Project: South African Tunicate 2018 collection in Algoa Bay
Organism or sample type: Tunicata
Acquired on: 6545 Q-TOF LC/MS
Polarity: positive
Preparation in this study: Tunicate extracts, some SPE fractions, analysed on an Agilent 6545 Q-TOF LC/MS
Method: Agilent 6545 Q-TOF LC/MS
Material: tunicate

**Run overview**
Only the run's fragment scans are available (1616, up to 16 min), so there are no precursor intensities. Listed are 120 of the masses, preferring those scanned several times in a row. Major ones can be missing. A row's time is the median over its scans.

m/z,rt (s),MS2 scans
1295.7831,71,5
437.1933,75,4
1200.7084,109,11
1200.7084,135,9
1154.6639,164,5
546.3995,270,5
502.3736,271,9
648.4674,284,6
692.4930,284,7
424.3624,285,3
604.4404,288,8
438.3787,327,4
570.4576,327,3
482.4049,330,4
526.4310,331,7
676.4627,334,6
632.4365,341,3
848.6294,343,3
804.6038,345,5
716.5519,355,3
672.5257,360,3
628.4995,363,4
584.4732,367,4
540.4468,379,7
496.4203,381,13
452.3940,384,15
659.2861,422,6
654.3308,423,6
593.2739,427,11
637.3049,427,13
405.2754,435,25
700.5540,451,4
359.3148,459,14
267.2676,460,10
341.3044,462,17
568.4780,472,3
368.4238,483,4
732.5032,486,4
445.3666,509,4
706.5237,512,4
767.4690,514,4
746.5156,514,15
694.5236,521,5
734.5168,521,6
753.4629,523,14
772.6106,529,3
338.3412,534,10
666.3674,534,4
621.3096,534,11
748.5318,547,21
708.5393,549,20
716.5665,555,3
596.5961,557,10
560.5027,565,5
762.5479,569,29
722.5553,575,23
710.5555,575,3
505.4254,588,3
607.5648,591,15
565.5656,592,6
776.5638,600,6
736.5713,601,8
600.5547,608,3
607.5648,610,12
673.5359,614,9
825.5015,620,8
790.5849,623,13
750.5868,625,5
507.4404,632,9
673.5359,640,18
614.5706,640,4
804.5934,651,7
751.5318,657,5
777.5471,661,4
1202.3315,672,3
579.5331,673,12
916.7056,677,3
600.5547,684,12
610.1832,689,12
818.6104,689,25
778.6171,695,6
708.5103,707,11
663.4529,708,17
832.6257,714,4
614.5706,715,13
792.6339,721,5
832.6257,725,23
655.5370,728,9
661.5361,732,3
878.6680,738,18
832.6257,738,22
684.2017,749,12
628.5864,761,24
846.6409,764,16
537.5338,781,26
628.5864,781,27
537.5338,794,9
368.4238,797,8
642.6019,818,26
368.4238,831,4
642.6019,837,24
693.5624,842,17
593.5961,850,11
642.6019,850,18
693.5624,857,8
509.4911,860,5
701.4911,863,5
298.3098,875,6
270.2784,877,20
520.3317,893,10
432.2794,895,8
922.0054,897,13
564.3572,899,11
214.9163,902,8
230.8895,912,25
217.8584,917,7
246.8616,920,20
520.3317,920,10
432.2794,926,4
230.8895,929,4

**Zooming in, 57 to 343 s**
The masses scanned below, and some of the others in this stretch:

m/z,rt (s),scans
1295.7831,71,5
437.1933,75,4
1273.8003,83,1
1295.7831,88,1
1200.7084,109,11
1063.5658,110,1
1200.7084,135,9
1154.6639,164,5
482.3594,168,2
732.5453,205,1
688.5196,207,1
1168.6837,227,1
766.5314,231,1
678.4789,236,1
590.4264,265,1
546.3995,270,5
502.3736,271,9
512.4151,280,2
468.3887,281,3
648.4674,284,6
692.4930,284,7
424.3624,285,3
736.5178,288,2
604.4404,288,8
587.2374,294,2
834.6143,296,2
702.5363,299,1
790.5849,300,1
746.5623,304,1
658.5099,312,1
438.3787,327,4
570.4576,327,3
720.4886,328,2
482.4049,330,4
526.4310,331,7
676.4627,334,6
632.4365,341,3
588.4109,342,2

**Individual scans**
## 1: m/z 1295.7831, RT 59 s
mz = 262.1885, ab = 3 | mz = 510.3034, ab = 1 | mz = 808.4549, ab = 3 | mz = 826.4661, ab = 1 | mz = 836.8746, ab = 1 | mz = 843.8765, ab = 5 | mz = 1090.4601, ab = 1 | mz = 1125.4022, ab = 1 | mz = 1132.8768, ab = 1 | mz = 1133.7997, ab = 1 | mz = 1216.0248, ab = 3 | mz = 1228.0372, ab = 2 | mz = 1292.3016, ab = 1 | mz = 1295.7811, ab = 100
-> Best ion formula, uncertain: C64H108N10NaO16+. This scan alone may not settle the call.

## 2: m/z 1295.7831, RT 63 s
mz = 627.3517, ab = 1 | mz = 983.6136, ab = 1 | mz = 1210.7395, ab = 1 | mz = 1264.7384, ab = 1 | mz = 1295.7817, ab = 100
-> C64H108N10NaO16+; most likely C64H108N10O16 as [M+Na]+. No structure assigned. This scan alone may not settle the call.
Structure candidates for C64H108N10O16 [M+Na]+, most likely first:
  0.11 CCC(C)C1C(=O)NC(C)C(=O)N(C)C(CC(C)C)C(=O)NC(Cc2ccc(O)cc2)C(=O)N(C)C(C)C(=O)OC(C)C(N(C)C(=O)C(CC(C)C)N(C)C(=O)C(COC)N(C)C(=O)C(OC(=O)C(C(C)C)N(C)C)C(C)C)C(=O)N(C)C(COC)C(=O)N1C
  0.07 CCC(C)C1C(=O)NC(C)C(=O)N(C)C(CC(C)C)C(=O)NC(Cc2ccc(OC)cc2)C(=O)N(C)C(C)C(=O)OC(C)C(NC(=O)C(CC(C)C)N(C)C(=O)C(COC)N(C)C(=O)C(OC(=O)C(C(C)C)N(C)C)C(C)C)C(=O)N(C)C(COC)C(=O)N1C
  0.82 something else
Peak formulas, by exact mass:
  1264.7384 C63H103N9NaO16+ (CH5N lost)
  1295.7817 precursor

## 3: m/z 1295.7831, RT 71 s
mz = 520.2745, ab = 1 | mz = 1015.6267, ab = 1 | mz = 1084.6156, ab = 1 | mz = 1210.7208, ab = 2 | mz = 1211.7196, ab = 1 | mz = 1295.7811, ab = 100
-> Best ion formula, uncertain: C64H108N10NaO16+. This scan alone may not settle the call.
Structure candidates for C64H108N10O16 [M+Na]+, most likely first:
  0.11 CCC(C)C1C(=O)NC(C)C(=O)N(C)C(CC(C)C)C(=O)NC(Cc2ccc(O)cc2)C(=O)N(C)C(C)C(=O)OC(C)C(N(C)C(=O)C(CC(C)C)N(C)C(=O)C(COC)N(C)C(=O)C(OC(=O)C(C(C)C)N(C)C)C(C)C)C(=O)N(C)C(COC)C(=O)N1C
  0.07 CCC(C)C1C(=O)NC(C)C(=O)N(C)C(CC(C)C)C(=O)NC(Cc2ccc(OC)cc2)C(=O)N(C)C(C)C(=O)OC(C)C(NC(=O)C(CC(C)C)N(C)C(=O)C(COC)N(C)C(=O)C(OC(=O)C(C(C)C)N(C)C)C(C)C)C(=O)N(C)C(COC)C(=O)N1C
  0.82 something else

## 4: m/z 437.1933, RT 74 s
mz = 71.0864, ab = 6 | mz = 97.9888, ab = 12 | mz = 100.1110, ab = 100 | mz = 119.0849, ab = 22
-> Best ion formula, uncertain: C24H30NaO6+. This scan alone may not settle the call. Much of the strong signal is not assigned to this ion.

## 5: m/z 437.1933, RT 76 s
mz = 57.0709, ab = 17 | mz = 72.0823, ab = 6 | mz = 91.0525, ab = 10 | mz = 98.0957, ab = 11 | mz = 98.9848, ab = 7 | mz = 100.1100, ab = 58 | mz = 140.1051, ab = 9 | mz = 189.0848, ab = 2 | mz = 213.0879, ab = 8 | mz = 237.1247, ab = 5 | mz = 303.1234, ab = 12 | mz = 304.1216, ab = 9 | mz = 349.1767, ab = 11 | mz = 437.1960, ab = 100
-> Best ion formula, uncertain: C24H30NaO6+. This scan alone may not settle the call.

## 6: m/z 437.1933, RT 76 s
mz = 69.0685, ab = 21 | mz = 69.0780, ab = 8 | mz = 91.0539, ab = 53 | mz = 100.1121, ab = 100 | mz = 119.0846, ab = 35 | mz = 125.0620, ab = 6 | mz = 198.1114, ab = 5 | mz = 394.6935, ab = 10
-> Best ion formula, uncertain: C24H30NaO6+. This scan alone may not settle the call. Much of the strong signal is not assigned to this ion.

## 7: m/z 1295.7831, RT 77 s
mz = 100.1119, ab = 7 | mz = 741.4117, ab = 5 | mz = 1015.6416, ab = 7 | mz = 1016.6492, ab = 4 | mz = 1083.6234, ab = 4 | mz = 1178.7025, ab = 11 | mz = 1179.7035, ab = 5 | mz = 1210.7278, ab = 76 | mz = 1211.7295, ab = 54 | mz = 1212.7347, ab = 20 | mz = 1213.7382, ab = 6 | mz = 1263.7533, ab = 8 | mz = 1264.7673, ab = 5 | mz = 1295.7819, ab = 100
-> C64H108N10NaO16+; most likely C64H108N10O16 as [M+Na]+. No structure assigned.
Structure candidates for C64H108N10O16 [M+Na]+, most likely first:
  0.17 CCC(C)C1C(=O)NC(C)C(=O)N(C)C(CC(C)C)C(=O)NC(Cc2ccc(O)cc2)C(=O)N(C)C(C)C(=O)OC(C)C(N(C)C(=O)C(CC(C)C)N(C)C(=O)C(COC)N(C)C(=O)C(OC(=O)C(C(C)C)N(C)C)C(C)C)C(=O)N(C)C(COC)C(=O)N1C
  0.12 CCC(C)C1C(=O)NC(C)C(=O)N(C)C(CC(C)C)C(=O)NC(Cc2ccc(OC)cc2)C(=O)N(C)C(C)C(=O)OC(C)C(NC(=O)C(CC(C)C)N(C)C(=O)C(COC)N(C)C(=O)C(OC(=O)C(C(C)C)N(C)C)C(C)C)C(=O)N(C)C(COC)C(=O)N1C
  0.71 something else
Peak formulas, by exact mass:
  100.1119 C6H14N+
  1263.7533 C63H104N10NaO15+ (CH4O lost)
  1295.7819 precursor

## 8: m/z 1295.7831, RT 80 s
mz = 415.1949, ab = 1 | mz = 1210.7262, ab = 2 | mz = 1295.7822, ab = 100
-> C64H108N10NaO16+; most likely C64H108N10O16 as [M+Na]+. No structure assigned. This scan alone may not settle the call.
Structure candidates for C64H108N10O16 [M+Na]+, most likely first:
  0.11 CCC(C)C1C(=O)NC(C)C(=O)N(C)C(CC(C)C)C(=O)NC(Cc2ccc(O)cc2)C(=O)N(C)C(C)C(=O)OC(C)C(N(C)C(=O)C(CC(C)C)N(C)C(=O)C(COC)N(C)C(=O)C(OC(=O)C(C(C)C)N(C)C)C(C)C)C(=O)N(C)C(COC)C(=O)N1C
  0.07 CCC(C)C1C(=O)NC(C)C(=O)N(C)C(CC(C)C)C(=O)NC(Cc2ccc(OC)cc2)C(=O)N(C)C(C)C(=O)OC(C)C(NC(=O)C(CC(C)C)N(C)C(=O)C(COC)N(C)C(=O)C(OC(=O)C(C(C)C)N(C)C)C(C)C)C(=O)N(C)C(COC)C(=O)N1C
  0.82 something else

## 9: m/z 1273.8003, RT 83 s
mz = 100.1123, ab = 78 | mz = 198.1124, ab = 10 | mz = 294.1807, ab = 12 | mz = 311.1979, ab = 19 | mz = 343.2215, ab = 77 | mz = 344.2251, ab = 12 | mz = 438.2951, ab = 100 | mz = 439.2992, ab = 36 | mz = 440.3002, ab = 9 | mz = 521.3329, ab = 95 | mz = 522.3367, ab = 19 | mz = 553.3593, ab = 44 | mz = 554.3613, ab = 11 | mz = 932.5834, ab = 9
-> C64H109N10O16+; most likely C64H108N10O16 as [M+H]+. No structure assigned. Class: Peptidomimetics.
Structure candidates for C64H108N10O16 [M+H]+, most likely first:
  0.20 CCC(C)C1C(=O)NC(C)C(=O)N(C)C(CC(C)C)C(=O)NC(Cc2ccc(O)cc2)C(=O)N(C)C(C)C(=O)OC(C)C(N(C)C(=O)C(CC(C)C)N(C)C(=O)C(COC)N(C)C(=O)C(OC(=O)C(C(C)C)N(C)C)C(C)C)C(=O)N(C)C(COC)C(=O)N1C
  0.07 CCC(C)C1C(=O)NC(C)C(=O)N(C)C(CC(C)C)C(=O)NC(Cc2ccc(OC)cc2)C(=O)N(C)C(C)C(=O)OC(C)C(NC(=O)C(CC(C)C)N(C)C(=O)C(COC)N(C)C(=O)C(OC(=O)C(C(C)C)N(C)C)C(C)C)C(=O)N(C)C(COC)C(=O)N1C
  0.73 something else
Peak formulas, by exact mass:
  100.1123 C6H14N+
  198.1124 C10H16NO3+
  294.1807 C15H24N3O3+

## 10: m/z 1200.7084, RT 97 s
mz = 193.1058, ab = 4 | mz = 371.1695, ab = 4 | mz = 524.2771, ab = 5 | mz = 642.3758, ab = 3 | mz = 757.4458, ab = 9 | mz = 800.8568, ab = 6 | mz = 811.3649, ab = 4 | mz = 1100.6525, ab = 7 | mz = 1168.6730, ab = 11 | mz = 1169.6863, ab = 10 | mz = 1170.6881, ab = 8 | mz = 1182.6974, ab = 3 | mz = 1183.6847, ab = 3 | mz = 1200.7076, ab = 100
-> Losses from the precursor: NH3 to 1183.6847, H2O to 1182.6974.

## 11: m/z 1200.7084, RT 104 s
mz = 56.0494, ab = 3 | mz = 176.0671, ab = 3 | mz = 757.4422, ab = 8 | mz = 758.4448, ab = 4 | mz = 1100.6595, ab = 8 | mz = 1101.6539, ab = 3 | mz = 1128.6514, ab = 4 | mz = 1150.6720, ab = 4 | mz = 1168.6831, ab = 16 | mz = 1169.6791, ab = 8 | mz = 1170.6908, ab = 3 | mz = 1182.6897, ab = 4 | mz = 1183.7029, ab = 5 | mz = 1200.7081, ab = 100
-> Losses from the precursor: CH4O to 1168.6831. Small ions: 56.0494 C3H6N+.

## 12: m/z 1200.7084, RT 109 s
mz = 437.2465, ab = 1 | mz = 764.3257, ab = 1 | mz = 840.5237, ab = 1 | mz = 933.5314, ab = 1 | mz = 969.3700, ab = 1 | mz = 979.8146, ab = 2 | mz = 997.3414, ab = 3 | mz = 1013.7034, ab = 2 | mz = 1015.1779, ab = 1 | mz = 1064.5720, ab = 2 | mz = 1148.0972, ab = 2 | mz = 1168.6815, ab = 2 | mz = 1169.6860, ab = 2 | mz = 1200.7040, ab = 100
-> Losses from the precursor: CH4O to 1168.6815.

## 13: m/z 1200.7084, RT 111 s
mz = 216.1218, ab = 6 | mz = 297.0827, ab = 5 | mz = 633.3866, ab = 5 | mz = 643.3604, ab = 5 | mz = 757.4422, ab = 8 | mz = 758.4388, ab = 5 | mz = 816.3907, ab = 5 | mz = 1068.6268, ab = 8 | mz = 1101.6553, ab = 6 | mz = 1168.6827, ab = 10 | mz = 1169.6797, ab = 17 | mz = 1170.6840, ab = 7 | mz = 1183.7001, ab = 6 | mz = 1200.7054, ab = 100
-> Losses from the precursor: CH4O to 1168.6827.

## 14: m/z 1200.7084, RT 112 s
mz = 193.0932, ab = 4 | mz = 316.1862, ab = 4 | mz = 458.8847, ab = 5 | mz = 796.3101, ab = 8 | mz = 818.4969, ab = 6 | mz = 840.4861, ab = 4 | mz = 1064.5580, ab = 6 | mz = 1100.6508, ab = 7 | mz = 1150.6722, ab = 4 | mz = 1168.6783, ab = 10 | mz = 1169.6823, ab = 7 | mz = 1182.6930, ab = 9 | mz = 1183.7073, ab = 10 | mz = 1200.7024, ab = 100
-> Losses from the precursor: H2O to 1182.6930, CH4O to 1168.6783.

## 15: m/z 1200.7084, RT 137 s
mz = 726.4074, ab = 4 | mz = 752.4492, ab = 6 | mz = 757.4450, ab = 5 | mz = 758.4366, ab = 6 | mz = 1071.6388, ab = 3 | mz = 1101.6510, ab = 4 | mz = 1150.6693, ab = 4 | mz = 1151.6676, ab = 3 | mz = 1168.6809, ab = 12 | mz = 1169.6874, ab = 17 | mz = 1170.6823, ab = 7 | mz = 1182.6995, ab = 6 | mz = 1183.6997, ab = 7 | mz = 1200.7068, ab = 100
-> Losses from the precursor: H2O to 1182.6995, CH4O to 1168.6809.

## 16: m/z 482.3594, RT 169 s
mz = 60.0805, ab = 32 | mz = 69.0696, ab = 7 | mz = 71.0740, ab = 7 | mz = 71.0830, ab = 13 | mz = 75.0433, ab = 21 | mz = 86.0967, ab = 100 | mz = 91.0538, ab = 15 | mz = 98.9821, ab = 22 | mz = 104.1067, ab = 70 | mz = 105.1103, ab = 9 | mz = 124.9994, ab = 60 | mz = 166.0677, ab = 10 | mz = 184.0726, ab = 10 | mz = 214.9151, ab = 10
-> C24H53NO6P+; most likely C24H52NO6P as [M+H]+. No structure assigned. Class: Glycerophospholipids.
Peak formulas, by exact mass:
  60.0805 C3H10N+
  69.0696 C5H9+
  75.0433 C3H7O2+
  86.0967 C5H12N+
  91.0538 C7H7+
  104.1067 C5H14NO+
  124.9994 C2H6O4P+
  184.0726 C5H15NO4P+

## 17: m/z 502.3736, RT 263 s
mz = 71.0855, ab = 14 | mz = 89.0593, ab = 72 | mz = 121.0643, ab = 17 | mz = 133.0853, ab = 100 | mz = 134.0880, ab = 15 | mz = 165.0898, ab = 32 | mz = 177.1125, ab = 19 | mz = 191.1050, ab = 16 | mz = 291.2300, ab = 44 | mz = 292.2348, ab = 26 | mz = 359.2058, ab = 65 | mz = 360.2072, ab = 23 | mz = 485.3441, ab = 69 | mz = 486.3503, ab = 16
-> Best ion formula, uncertain: C27H52NO7+. This scan alone may not settle the call.
Structure candidates for C27H48O7 [M+NH4]+, most likely first:
  0.41 CCCCCCCCCc1ccc(OCCOCCOCCOCCOCCOCCO)cc1
  0.04 CCCCCCCCCc1ccccc1OCCOCCOCCOCCOCCOCCO
  0.55 something else
Peak formulas, by exact mass:
  71.0855 C5H11+
  121.0643 C8H9O+
  359.2058 C18H31O7+

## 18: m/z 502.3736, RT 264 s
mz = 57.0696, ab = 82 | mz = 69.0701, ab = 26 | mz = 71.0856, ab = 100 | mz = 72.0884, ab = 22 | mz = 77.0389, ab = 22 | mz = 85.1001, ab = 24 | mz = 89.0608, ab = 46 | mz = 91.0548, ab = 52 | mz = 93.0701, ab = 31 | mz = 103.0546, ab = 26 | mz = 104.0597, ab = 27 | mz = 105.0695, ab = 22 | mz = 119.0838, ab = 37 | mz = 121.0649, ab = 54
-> Best ion formula, uncertain: C27H52NO7+. This scan alone may not settle the call.
Structure candidates for C27H48O7 [M+NH4]+, most likely first:
  0.27 CCCCCCCCCc1ccc(OCCOCCOCCOCCOCCOCCO)cc1
  0.14 CCCCCCCCCc1ccccc1OCCOCCOCCOCCOCCOCCO
  0.03 CCCCCCC(C)(C)c1ccc(OCCOCCOCCOCCOCCOCCO)cc1
  0.56 something else
Peak formulas, by exact mass:
  57.0696 C4H9+
  69.0701 C5H9+
  71.0856 C5H11+
  77.0389 C6H5+
  91.0548 C7H7+
  93.0701 C7H9+
  103.0546 C8H7+
  105.0695 C8H9+
  121.0649 C8H9O+

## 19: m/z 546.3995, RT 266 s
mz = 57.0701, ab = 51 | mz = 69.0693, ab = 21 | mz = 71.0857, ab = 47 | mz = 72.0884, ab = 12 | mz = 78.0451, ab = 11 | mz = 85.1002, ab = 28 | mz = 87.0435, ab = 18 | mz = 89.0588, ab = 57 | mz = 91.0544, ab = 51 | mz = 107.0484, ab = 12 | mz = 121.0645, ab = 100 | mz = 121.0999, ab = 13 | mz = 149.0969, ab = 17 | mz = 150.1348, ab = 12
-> [M+NH4]+ of C29H52O8; a weak lead is CCCCCCCCCc1ccc(OCCOCCOCCOCCOCCOCCOCCO)cc1 or something close to it. This scan alone may not settle the call.
Structure candidates for C29H52O8 [M+NH4]+, most likely first:
  0.18 CCCCCCCCCc1ccc(OCCOCCOCCOCCOCCOCCOCCO)cc1
  0.05 CCCCCCC(C)(C)c1ccc(OCCOCCOCCOCCOCCOCCOCCO)cc1
  0.77 something else
Peak formulas, by exact mass:
  57.0701 C4H9+
  69.0693 C5H9+
  71.0857 C5H11+
  85.1002 C6H13+
  87.0435 C4H7O2+
  91.0544 C7H7+
  107.0484 C7H7O+
  121.0645 C8H9O+
  149.0969 C10H13O+

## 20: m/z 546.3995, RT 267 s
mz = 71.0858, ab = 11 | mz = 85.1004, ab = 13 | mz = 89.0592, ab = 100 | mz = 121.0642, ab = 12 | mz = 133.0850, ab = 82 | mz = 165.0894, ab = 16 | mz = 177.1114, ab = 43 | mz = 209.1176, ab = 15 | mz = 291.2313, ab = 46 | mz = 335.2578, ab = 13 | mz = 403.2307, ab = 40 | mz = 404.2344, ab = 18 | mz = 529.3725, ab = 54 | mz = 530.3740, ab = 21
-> [M+NH4]+ of C29H52O8; a weak lead is CCCCCCCCCc1ccc(OCCOCCOCCOCCOCCOCCOCCO)cc1 or something close to it. Class: Benzene and substituted derivatives.
Structure candidates for C29H52O8 [M+NH4]+, most likely first:
  0.22 CCCCCCCCCc1ccc(OCCOCCOCCOCCOCCOCCOCCO)cc1
  0.18 CCCCCCC(C)(C)c1ccc(OCCOCCOCCOCCOCCOCCOCCO)cc1
  0.60 something else
Peak formulas, by exact mass:
  71.0858 C5H11+
  85.1004 C6H13+
  121.0642 C8H9O+
  209.1176 C12H17O3+
  291.2313 C19H31O2+
  403.2307 C20H35O8+
  529.3725 C29H53O8+ (NH3 lost)

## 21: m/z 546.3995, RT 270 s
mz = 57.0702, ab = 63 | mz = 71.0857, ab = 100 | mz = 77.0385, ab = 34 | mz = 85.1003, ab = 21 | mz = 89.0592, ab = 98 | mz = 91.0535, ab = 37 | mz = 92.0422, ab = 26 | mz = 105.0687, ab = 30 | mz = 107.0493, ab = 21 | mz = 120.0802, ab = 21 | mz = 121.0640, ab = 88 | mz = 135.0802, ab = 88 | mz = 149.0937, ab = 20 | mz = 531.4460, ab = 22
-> The ion is C29H56NO8+. This scan alone may not settle the call.
Peak formulas, by exact mass:
  57.0702 C4H9+
  71.0857 C5H11+
  77.0385 C6H5+
  85.1003 C6H13+
  91.0535 C7H7+
  107.0493 C7H7O+
  121.0640 C8H9O+
  135.0802 C9H11O+

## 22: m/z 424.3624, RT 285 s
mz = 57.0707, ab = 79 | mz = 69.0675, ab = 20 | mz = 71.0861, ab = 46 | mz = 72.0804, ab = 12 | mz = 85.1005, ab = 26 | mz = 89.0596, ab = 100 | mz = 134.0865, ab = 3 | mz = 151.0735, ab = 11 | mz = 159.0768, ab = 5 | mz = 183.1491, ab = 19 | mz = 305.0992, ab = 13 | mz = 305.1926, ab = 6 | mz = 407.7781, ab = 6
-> Laureth-5, CCCCCCCCCCCCOCCOCCOCCOCCOCCO or a close isomer (C22H46O6, [M+NH4]+). Class: Organooxygen compounds.
Structure candidates for C22H46O6 [M+NH4]+, most likely first:
  0.43 Laureth-5, CCCCCCCCCCCCOCCOCCOCCOCCOCCO
  0.05 CCCCCCCCC(C)CCOCCOCCOCCOCCOCCO
  0.04 CCCCCCC(C)CCCCOCCOCCOCCOCCOCCO
  0.04 CCCCCC(C)CCCCCOCCOCCOCCOCCOCCO
  0.44 something else
Peak formulas, by exact mass:
  57.0707 C4H9+
  71.0861 C5H11+
  85.1005 C6H13+

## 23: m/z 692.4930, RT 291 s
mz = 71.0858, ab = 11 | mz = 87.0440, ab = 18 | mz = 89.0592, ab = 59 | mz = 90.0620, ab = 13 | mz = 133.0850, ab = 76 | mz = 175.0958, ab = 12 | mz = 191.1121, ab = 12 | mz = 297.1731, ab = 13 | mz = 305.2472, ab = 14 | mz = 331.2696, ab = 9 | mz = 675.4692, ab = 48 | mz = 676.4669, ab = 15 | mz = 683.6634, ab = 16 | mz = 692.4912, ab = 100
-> Best ion formula, uncertain: C36H70NO11+. This scan alone may not settle the call.
Structure candidates for C36H66O11 [M+NH4]+, most likely first:
  0.11 CCCCCc1ccc(OCCOCCOCCOCCOCCOCCOCCOCCOCCOCCO)c(CCCCC)c1
  0.08 CCCCCCCCCCOCCOCCOCCOCCOCCOCCOCCOCCOCCOCCOc1ccccc1
  0.07 CCCCCCCCCCc1ccccc1OCCOCCOCCOCCOCCOCCOCCOCCOCCOCCO
  0.74 something else
Peak formulas, by exact mass:
  71.0858 C5H11+
  87.0440 C4H7O2+
  89.0592 C4H9O2+
  133.0850 C6H13O3+
  175.0958 C8H15O4+
  297.1731 C19H23NO2+•
  305.2472 C20H33O2+
  675.4692 C36H67O11+ (NH3 lost)
  692.4912 precursor

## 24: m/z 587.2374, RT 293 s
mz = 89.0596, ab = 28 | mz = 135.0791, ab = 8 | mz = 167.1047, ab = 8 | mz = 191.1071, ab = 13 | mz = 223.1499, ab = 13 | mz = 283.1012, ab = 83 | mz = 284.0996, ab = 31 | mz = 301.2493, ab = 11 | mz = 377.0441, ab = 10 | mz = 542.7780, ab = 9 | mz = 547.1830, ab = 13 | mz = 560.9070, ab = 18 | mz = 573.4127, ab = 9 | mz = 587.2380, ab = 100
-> Small ions: 89.0596 C4H9O2+. Possible markers: 89.0596 (polyethylene glycol unit).

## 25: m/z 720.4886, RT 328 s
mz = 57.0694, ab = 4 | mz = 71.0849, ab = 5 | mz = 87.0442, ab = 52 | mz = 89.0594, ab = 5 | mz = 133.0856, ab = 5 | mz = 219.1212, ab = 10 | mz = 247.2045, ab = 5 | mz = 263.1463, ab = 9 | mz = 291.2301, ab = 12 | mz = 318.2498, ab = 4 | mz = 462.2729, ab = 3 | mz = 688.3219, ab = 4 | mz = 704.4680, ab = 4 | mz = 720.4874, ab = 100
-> Best ion formula, uncertain: C37H70NO12+. Class: Phenol ethers.
Structure candidates for C37H66O12 [M+NH4]+, most likely first:
  0.29 CCCCCCCCCc1ccc(OCCOCCOCCOCCOCCOCCOCCOCCOCCOCCOC(C)=O)cc1
  0.10 CCCCCCCCCc1ccc(OCCOCCOCCOCCOCCOCCOCCOCCOCCOCCC(=O)OC)cc1
  0.61 something else
Peak formulas, by exact mass:
  57.0694 C4H9+
  71.0849 C5H11+
  87.0442 C4H7O2+
  89.0594 C4H9O2+
  133.0856 C6H13O3+
  247.2045 C17H27O+
  291.2301 C19H31O2+
  720.4874 precursor

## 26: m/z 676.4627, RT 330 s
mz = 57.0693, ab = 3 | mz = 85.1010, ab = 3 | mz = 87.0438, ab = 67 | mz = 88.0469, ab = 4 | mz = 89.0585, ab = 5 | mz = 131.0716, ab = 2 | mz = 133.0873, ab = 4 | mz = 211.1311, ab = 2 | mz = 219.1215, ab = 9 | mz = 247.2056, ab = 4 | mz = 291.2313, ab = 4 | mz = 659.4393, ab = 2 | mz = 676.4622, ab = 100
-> [M+NH4]+ of C35H62O11; best candidate, uncertain: CCCCCCCCCc1ccc(OCCOCCOCCOCCOCCOCCOCCOCCOCCOC(C)=O)cc1.
Structure candidates for C35H62O11 [M+NH4]+, most likely first:
  0.59 CCCCCCCCCc1ccc(OCCOCCOCCOCCOCCOCCOCCOCCOCCOC(C)=O)cc1
  0.41 something else
Peak formulas, by exact mass:
  57.0693 C4H9+
  85.1010 C6H13+
  87.0438 C4H7O2+
  219.1215 C10H19O5+
  247.2056 C17H27O+
  291.2313 C19H31O2+
  676.4622 precursor

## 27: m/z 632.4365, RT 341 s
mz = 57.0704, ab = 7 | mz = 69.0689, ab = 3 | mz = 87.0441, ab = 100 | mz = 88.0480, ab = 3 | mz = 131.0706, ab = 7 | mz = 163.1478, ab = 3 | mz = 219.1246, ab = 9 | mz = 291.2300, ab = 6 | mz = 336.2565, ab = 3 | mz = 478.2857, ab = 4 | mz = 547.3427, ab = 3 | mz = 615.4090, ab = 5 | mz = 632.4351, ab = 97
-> Best ion formula, uncertain: C33H62NO10+. Class: Phenol ethers.
Peak formulas, by exact mass:
  57.0704 C4H9+
  87.0441 C4H7O2+
  131.0706 C6H11O3+
  615.4090 C33H59O10+ (NH3 lost)
  632.4351 precursor

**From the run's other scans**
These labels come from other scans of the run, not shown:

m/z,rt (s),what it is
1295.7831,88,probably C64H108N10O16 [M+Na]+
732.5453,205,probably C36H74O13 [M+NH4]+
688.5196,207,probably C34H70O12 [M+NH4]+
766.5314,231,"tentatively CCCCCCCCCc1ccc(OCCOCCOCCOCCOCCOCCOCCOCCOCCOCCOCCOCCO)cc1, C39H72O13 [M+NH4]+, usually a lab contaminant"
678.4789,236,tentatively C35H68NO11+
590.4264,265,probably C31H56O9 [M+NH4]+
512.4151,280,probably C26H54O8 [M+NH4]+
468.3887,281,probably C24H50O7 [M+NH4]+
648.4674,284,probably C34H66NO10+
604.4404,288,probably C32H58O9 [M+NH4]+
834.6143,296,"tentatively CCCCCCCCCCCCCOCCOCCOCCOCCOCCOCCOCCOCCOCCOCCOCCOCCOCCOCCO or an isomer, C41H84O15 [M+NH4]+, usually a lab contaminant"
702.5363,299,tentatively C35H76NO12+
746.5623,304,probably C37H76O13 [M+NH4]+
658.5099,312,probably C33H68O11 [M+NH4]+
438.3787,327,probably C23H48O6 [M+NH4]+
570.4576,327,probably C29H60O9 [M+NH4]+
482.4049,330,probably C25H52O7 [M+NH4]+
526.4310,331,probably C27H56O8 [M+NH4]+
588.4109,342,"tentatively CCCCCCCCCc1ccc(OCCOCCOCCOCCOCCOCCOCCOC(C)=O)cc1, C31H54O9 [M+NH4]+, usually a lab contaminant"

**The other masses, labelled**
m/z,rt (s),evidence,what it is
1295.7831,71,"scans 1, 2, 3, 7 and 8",probably C64H108N10O16 [M+Na]+
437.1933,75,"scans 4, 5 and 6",tentatively C24H30NaO6+ (the spectrum may be mixed)
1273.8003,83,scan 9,probably C64H108N10O16 [M+H]+
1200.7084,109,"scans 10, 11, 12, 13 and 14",unknown
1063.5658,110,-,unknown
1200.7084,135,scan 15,unknown
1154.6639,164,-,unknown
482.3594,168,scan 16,probably C24H52NO6P [M+H]+
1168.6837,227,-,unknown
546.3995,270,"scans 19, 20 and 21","tentatively CCCCCCCCCc1ccc(OCCOCCOCCOCCOCCOCCOCCO)cc1 or an isomer, C29H52O8 [M+NH4]+, usually a lab contaminant"
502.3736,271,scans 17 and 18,tentatively C27H52NO7+
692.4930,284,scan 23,tentatively C36H70NO11+
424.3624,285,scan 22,"Laureth-5 or an isomer, C22H46O6 [M+NH4]+, usually a lab contaminant"
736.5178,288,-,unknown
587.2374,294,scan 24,unknown
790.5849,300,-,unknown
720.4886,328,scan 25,tentatively C37H70NO12+
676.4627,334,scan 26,"tentatively CCCCCCCCCc1ccc(OCCOCCOCCOCCOCCOCCOCCOCCOCCOC(C)=O)cc1, C35H62O11 [M+NH4]+, usually a lab contaminant"
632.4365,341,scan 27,tentatively C33H62NO10+